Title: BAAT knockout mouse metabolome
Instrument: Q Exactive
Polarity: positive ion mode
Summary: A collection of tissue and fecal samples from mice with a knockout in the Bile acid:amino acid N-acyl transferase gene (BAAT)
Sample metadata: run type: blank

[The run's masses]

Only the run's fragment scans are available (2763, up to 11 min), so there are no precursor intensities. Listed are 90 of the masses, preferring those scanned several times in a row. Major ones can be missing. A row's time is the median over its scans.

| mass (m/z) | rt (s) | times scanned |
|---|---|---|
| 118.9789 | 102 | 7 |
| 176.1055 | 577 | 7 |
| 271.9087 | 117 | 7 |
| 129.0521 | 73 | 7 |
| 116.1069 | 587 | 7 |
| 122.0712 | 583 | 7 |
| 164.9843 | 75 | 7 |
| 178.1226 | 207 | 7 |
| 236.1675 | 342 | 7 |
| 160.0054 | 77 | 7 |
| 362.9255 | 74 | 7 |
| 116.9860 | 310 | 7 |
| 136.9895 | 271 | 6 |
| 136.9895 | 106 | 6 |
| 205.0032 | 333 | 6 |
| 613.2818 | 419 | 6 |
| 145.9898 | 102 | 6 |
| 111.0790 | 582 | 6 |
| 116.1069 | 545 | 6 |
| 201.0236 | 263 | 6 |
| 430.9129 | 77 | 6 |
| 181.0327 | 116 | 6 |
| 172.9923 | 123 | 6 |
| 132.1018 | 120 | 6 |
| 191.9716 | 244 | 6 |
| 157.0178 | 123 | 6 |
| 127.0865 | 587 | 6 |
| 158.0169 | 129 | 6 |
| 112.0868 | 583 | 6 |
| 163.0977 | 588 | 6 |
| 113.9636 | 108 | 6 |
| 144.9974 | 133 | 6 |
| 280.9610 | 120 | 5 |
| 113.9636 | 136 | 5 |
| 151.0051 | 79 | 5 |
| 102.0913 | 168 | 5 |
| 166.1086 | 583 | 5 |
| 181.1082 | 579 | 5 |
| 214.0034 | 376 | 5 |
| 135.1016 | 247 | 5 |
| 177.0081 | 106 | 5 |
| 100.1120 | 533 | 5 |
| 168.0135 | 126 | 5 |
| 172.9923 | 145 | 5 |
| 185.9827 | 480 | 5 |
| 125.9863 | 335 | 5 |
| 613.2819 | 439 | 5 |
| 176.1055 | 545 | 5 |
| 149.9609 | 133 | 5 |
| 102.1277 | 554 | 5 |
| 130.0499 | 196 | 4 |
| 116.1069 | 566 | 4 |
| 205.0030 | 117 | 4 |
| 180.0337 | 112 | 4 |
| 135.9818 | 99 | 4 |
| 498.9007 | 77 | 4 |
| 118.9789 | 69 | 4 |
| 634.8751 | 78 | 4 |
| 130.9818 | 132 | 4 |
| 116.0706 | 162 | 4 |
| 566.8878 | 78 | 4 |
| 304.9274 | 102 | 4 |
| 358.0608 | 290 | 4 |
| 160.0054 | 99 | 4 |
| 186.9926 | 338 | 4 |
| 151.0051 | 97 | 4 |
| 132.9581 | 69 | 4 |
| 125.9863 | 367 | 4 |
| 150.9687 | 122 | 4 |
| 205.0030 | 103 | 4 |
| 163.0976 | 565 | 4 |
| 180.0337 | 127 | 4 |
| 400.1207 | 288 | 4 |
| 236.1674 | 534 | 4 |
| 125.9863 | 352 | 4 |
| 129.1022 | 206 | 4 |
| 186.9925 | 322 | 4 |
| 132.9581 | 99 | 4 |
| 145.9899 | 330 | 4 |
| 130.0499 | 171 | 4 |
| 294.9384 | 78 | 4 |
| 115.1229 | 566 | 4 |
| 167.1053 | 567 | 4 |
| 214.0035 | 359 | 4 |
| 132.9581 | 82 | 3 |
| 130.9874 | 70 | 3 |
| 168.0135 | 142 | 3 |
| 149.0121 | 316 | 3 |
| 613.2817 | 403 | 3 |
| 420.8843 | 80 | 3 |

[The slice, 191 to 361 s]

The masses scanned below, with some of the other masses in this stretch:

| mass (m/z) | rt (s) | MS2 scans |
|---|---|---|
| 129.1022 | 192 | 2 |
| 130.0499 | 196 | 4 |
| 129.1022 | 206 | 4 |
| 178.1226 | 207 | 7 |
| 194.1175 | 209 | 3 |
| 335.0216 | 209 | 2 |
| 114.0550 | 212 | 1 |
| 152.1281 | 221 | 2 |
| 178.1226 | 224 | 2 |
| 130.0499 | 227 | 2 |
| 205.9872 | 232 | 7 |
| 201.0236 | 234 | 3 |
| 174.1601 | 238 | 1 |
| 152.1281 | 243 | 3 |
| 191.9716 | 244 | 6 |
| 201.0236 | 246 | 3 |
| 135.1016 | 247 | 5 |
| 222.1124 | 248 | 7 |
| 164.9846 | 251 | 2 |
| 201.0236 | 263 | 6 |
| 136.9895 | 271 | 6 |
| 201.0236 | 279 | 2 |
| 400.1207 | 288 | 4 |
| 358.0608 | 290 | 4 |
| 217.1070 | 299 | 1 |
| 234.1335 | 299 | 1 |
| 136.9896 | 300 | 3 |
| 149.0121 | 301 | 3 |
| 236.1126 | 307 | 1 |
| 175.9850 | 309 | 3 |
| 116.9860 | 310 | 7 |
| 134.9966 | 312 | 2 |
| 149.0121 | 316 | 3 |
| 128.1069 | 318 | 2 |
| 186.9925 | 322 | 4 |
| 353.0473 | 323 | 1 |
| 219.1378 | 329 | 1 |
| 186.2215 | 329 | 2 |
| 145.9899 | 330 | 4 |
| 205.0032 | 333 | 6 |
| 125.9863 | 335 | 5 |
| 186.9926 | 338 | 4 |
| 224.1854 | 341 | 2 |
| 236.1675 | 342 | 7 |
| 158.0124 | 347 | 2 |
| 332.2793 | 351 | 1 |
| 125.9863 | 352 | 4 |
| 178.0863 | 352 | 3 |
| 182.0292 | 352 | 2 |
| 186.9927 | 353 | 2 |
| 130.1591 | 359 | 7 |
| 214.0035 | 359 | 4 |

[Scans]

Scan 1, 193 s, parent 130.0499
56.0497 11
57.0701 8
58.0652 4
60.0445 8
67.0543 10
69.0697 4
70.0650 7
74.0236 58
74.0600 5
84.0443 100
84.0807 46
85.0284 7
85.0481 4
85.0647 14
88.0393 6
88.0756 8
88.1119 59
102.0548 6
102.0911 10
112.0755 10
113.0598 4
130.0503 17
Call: Ion formula C5H8NO3+; adduct and structure open. Likely class: Carboxylic acids and derivatives.
Peaks:
- 130.0503 = C5H8NO3+ precursor
- 102.0548 = C4H8NO2+ (loss of CO)
- 88.0393 = C3H6NO2+ (loss of C2H2O)
- 85.0284 = C4H5O2+ (loss of CH3NO)
- 84.0443 = C4H6NO+ (loss of CH2O2)
- 74.0600 = C3H8NO+ (loss of C2O2)
- 74.0236 = C2H4NO2+ (loss of C3H4O)
- 60.0445 = C2H6NO+ (loss of C3H2O2)
- 58.0652 = C3H8N+ (loss of C2O3)
- 56.0497 = C3H6N+ (loss of C2H2O3)
Possible structures for C5H9NO4 [M+H-H2O]+ (probability):
- glutamic acid, NC(CCC(=O)O)C(=O)O: 6%
- threo-beta-Methylaspartic acid, CC(C(=O)O)C(N)C(=O)O: 4%
- 5-Hydroxy-4-oxo-norvaline, NC(CC(=O)CO)C(=O)O: 4%
- N-acetylserine, CC(=O)NC(CO)C(=O)O: 4%
- 2-amino-3-(3-hydroxyoxiran-2-yl)propanoic acid, NC(CC1OC1O)C(=O)O: 3%
- something else: 79%

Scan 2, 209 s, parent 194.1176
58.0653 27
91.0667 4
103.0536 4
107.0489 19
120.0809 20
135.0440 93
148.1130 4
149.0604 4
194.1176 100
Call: Tentatively (4-carboxyphenyl)methyl-trimethylazanium, C[N+](C)(C)Cc1ccc(C(=O)O)cc1 (C11H16NO2, [M]+).
Peaks:
- 194.1176 = C11H16NO2+ precursor
- 149.0604 = C9H9O2+ (loss of C2H7N)
- 135.0440 = C8H7O2+ (loss of C3H9N)
- 120.0809 = C8H10N+ (loss of C3H6O2)
- 107.0489 = C7H7O+ (loss of C4H9NO)
- 103.0536 = C8H7+ (loss of C3H9NO2)
- 58.0653 = C3H8N+ (loss of C8H8O2)
Possible structures for C11H16NO2 [M]+ (probability):
- (4-carboxyphenyl)methyl-trimethylazanium, C[N+](C)(C)Cc1ccc(C(=O)O)cc1: 55%
- (3-carboxyphenyl)methyl-trimethylazanium, C[N+](C)(C)Cc1cccc(C(=O)O)c1: 6%
- something else: 39%

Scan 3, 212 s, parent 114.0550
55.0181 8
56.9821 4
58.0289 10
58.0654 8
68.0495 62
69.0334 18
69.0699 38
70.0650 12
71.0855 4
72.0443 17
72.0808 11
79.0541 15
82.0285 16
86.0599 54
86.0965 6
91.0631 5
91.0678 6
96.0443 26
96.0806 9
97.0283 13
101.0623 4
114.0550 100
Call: Ion formula C5H8NO2+; adduct and structure open.
Peaks:
- 114.0550 = C5H8NO2+ precursor
- 97.0283 = C5H5O2+ (loss of NH3)
- 96.0443 = C5H6NO+ (loss of H2O)
- 86.0599 = C4H8NO+ (loss of CO)
- 82.0285 = C4H4NO+ (loss of CH4O)
- 72.0443 = C3H6NO+ (loss of C2H2O)
- 70.0650 = C4H8N+ (loss of CO2)
- 69.0334 = C4H5O+ (loss of CH3NO)
- 68.0495 = C4H6N+ (loss of CH2O2)
- 58.0654 = C3H8N+ (loss of C2O2)
- 58.0289 = C2H4NO+ (loss of C3H4O)
- 55.0181 = C3H3O+ (loss of C2H5NO)

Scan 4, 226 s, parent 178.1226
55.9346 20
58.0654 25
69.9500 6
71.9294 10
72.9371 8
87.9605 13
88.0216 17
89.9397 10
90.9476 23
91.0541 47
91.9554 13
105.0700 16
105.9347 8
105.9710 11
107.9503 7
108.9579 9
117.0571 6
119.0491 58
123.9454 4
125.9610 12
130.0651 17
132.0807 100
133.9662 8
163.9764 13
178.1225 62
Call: C11H16NO+; most likely C11H15NO as [M+H]+. No structure assigned.
Peaks:
- 178.1225 = C11H16NO+ precursor
- 132.0807 = C9H10N+ (loss of C2H6O)
- 130.0651 = C9H8N+
- 119.0491 = C8H7O+ (loss of C3H9N)
- 105.0700 = C8H9+ (loss of C3H7NO)
- 91.0541 = C7H7+ (loss of C4H9NO)
- 58.0654 = C3H8N+ (loss of C8H8O)

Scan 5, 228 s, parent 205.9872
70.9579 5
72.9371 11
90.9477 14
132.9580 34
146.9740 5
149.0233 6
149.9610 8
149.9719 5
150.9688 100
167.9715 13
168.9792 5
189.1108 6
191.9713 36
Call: Reads as inorganic or metal-containing ion.

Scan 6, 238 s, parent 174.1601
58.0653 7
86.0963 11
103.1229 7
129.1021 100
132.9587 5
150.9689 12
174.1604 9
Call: Ion formula C8H20N3O+; adduct and structure open. A better scan would help confirm this.
Peaks:
- 174.1604 = C8H20N3O+ precursor
- 129.1021 = C6H13N2O+ (loss of C2H7N)
- 103.1229 = C5H15N2+ (loss of C3H5NO)
- 86.0963 = C5H12N+ (loss of C3H8N2O)
- 58.0653 = C3H8N+ (loss of C5H12N2O)
Possible structures for C8H19N3O [M+H]+ (probability):
- 1-[3-(dimethylamino)propyl]-3-ethylurea, CCNC(=O)NCCCN(C)C: 27%
- 3-[3-(dimethylamino)propyl]-1,1-dimethylurea, CN(C)CCCNC(=O)N(C)C: 3%
- something else: 70%

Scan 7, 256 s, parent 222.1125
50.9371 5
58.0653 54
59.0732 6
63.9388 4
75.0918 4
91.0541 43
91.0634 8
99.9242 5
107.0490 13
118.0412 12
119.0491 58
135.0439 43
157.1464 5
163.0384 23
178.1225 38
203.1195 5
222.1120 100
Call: Ion formula C12H16NO3+; adduct and structure open.
Peaks:
- 222.1120 = C12H16NO3+ precursor
- 178.1225 = C11H16NO+ (loss of CO2)
- 163.0384 = C9H7O3+ (loss of C3H9N)
- 135.0439 = C8H7O2+ (loss of C4H9NO)
- 119.0491 = C8H7O+ (loss of C4H9NO2)
- 118.0412 = C8H6O+•
- 107.0490 = C7H7O+ (loss of C5H9NO2)
- 91.0541 = C7H7+ (loss of C5H9NO3)
- 58.0653 = C3H8N+ (loss of C9H8O3)

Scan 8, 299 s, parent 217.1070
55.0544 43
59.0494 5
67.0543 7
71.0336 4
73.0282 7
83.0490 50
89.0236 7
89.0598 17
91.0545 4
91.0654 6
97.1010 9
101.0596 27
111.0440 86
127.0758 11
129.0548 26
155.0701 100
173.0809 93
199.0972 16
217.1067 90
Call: Ion formula C10H17O5+; adduct and structure open.
Peaks:
- 217.1067 = C10H17O5+ precursor
- 199.0972 = C10H15O4+ (loss of H2O)
- 173.0809 = C8H13O4+ (loss of C2H4O)
- 155.0701 = C8H11O3+ (loss of C2H6O2)
- 129.0548 = C6H9O3+ (loss of C4H8O2)
- 127.0758 = C7H11O2+ (loss of C3H6O3)
- 111.0440 = C6H7O2+ (loss of C4H10O3)
- 101.0596 = C5H9O2+ (loss of C5H8O3)
- 97.1010 = C7H13+ (loss of C3H4O5)
- 91.0545 = C7H7+
- 89.0598 = C4H9O2+ (loss of C6H8O3)
- 89.0236 = C3H5O3+ (loss of C7H12O2)
- 83.0490 = C5H7O+ (loss of C5H10O4)
- 73.0282 = C3H5O2+ (loss of C7H12O3)
- 67.0543 = C5H7+ (loss of C5H10O5)
- 59.0494 = C3H7O+ (loss of C7H10O4)
- 55.0544 = C4H7+ (loss of C6H10O5)

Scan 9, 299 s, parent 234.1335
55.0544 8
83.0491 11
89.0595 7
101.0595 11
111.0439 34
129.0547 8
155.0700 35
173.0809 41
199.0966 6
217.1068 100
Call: Ion formula C10H20NO5+; adduct and structure open.
Peaks:
- 217.1068 = C10H17O5+ (loss of NH3)
- 199.0966 = C10H15O4+ (loss of H2O + NH3)
- 173.0809 = C8H13O4+ (loss of C2H7NO)
- 155.0700 = C8H11O3+
- 129.0547 = C6H9O3+ (loss of C4H11NO2)
- 111.0439 = C6H7O2+
- 101.0595 = C5H9O2+ (loss of C5H11NO3)
- 89.0595 = C4H9O2+ (loss of C6H11NO3)
- 83.0491 = C5H7O+ (loss of C5H13NO4)
- 55.0544 = C4H7+ (loss of C6H13NO5)

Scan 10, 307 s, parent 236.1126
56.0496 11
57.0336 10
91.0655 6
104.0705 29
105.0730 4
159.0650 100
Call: Ion formula C9H18NO6+; adduct and structure open.
Peaks:
- 159.0650 = C7H11O4+ (loss of C2H7NO2)
- 57.0336 = C3H5O+ (loss of C6H13NO5)

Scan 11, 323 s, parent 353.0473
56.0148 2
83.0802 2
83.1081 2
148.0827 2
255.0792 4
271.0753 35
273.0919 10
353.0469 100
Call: Ion formula probably C19H13O5S+.
Peaks:
- 353.0469 = C19H13O5S+ precursor
- 271.0753 = C19H11O2+ (loss of H2O3S)
Possible structures for C19H12O5S [M+H]+ (probability):
- 2-(3-oxoxanthen-9-yl)benzenesulfonic acid, O=c1ccc2c(-c3ccccc3S(=O)(=O)O)c3ccccc3oc-2c1: 13%
- O=S1(=O)OC2(c3ccccc3Oc3cc(O)ccc32)c2ccccc21 (in silico): 11%
- something else: 76%

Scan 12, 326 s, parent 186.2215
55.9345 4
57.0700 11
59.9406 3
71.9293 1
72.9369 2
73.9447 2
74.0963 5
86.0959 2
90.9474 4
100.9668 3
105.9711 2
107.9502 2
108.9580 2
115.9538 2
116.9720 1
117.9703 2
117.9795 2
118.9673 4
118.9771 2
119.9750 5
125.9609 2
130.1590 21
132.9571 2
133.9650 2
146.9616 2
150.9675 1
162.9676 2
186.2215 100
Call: Ion formula C12H28N+; adduct and structure open.
Peaks:
- 186.2215 = C12H28N+ precursor
- 130.1590 = C8H20N+ (loss of C4H8)
- 86.0959 = C5H12N+ (loss of C7H16)
- 74.0963 = C4H12N+ (loss of C8H16)
- 57.0700 = C4H9+ (loss of C8H19N)

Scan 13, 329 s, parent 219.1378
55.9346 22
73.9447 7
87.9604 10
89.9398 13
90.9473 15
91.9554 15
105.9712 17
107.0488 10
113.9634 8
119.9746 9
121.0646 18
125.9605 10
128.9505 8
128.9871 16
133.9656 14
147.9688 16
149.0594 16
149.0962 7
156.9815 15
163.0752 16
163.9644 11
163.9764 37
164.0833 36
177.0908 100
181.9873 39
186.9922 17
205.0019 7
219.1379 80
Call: C14H19O2+; most likely C14H18O2 as [M+H]+. No structure assigned.

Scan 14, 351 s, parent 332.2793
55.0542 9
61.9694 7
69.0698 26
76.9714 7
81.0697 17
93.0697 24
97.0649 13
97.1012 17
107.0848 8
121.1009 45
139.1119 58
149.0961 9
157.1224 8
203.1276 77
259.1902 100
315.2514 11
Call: Best structure, with high confidence: Dibutyl sebacate, CCCCOC(=O)CCCCCCCCC(=O)OCCCC (C18H34O4, [M+NH4]+). Likely class: Fatty Acyls.
Peaks:
- 259.1902 = C14H27O4+ (piece *OC(=O)CCCCCCCCC(=O)OCCCC)
- 203.1276 = C10H19O4+ (loss of C8H19N)
- 157.1224 = C9H17O2+ (piece *CCCCC(=O)OCCCC)
- 149.0961 = C10H13O+
- 139.1119 = C9H15O+
- 121.1009 = C9H13+
- 107.0848 = C8H11+
- 97.1012 = C7H13+
- 97.0649 = C6H9O+
- 93.0697 = C7H9+
- 81.0697 = C6H9+
- 69.0698 = C5H9+
- 55.0542 = C4H7+
Possible structures for C18H34O4 [M+NH4]+ (probability):
- Dibutyl sebacate, CCCCOC(=O)CCCCCCCCC(=O)OCCCC: 94%
- something else: 6%

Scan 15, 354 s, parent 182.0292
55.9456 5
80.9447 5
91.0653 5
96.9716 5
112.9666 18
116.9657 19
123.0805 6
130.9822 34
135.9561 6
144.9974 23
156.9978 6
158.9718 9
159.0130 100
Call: Reads as inorganic or metal-containing ion.

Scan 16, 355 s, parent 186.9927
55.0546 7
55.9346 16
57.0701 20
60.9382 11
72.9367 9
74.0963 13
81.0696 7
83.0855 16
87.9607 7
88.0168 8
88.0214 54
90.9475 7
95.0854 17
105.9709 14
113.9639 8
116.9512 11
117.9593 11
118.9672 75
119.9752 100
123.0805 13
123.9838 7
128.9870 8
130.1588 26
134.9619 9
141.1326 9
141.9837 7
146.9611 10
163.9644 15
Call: Reads as inorganic or metal-containing ion.

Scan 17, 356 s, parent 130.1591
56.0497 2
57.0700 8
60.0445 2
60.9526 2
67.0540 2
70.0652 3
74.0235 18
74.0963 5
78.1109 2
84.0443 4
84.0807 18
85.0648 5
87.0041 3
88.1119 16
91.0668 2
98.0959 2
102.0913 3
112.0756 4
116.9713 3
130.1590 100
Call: Ion formula C8H20N+; adduct and structure open. Possibly formed in the source.

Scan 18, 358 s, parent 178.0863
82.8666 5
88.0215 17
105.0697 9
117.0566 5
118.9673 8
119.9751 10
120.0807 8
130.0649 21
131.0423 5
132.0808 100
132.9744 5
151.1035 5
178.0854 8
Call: C10H12NO2+; most likely C10H11NO2 as [M+H]+. No structure assigned.
Peaks:
- 178.0854 = C10H12NO2+ precursor
- 132.0808 = C9H10N+ (loss of CH2O2)
- 130.0649 = C9H8N+ (loss of CH4O2)
- 120.0807 = C8H10N+ (loss of C2H2O2)
- 105.0697 = C8H9+ (loss of C2H3NO2)
Possible structures for C10H11NO2 [M+H]+ (probability):
- 1,2,3,4-Tetrahydroisoquinoline-3-carboxylic acid, O=C(O)C1Cc2ccccc2CN1: 37%
- [(3S)-1,2,3,4-tetrahydroisoquinolin-3-yl] formate, O=COC1Cc2ccccc2CN1: 3%
- something else: 60%

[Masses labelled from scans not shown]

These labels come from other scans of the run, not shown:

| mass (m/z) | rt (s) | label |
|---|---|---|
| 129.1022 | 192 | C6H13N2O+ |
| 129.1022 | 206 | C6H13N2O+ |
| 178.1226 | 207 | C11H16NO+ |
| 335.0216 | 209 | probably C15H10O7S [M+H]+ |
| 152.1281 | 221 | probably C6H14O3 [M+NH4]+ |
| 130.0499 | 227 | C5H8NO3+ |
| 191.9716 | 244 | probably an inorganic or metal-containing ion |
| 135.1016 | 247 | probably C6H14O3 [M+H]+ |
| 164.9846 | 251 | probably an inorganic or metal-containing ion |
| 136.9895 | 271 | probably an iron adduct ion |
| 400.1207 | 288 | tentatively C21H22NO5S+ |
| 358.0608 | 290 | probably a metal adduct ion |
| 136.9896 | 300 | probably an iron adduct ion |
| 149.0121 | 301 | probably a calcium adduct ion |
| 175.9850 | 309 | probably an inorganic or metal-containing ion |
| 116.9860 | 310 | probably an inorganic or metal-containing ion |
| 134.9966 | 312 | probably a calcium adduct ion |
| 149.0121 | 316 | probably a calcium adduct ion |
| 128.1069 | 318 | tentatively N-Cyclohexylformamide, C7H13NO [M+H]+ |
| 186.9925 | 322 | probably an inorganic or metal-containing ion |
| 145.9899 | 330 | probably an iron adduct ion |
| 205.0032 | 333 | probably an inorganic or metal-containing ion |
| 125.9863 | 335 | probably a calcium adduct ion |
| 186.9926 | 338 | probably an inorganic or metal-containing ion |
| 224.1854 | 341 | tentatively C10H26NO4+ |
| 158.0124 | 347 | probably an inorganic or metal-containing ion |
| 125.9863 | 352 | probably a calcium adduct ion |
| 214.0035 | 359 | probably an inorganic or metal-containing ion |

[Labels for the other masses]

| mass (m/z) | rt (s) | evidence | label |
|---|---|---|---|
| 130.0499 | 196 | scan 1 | C5H8NO3+ |
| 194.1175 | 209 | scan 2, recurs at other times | tentatively (4-carboxyphenyl)methyl-trimethylazanium, C11H16NO2 [M]+, usually a lab contaminant (perhaps background, or a peak's tail) |
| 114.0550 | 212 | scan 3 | C5H8NO2+ |
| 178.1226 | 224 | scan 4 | probably C11H15NO [M+H]+ |
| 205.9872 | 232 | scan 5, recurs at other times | probably an inorganic or metal-containing ion (perhaps background, or a peak's tail) |
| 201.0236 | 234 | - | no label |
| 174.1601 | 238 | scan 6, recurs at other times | probably C8H20N3O+ (perhaps background, or a peak's tail) |
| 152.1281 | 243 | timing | probably [M+NH4]+ of the molecule that gives 135.1016 (C6H14O3) |
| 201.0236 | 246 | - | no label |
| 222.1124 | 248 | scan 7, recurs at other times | C12H16NO3+ (perhaps background, or a peak's tail) |
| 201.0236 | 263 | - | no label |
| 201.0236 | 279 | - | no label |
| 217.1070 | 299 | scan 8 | C10H17O5+ |
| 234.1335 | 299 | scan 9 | C10H20NO5+ |
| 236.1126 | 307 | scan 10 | C9H18NO6+ |
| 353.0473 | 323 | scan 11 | tentatively C19H13O5S+ |
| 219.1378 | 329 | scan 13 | probably C14H18O2 [M+H]+ |
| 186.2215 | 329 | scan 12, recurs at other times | C12H28N+ (perhaps background, or a peak's tail) |
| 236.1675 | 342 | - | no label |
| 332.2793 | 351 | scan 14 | Dibutyl sebacate, C18H34O4 [M+NH4]+, usually a lab contaminant |
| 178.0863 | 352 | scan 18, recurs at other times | probably C10H11NO2 [M+H]+ (perhaps background, or a peak's tail) |
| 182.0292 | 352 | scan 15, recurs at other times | probably an inorganic or metal-containing ion (perhaps background, or a peak's tail) |
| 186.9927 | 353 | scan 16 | probably an inorganic or metal-containing ion |
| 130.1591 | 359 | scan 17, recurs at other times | probably C8H20N+ (perhaps background, or a peak's tail) |

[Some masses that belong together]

- At 247 s, 2 masses probably come from one molecule, C6H14O3: 135.1016 [M+H]+ and 152.1281 [M+NH4]+.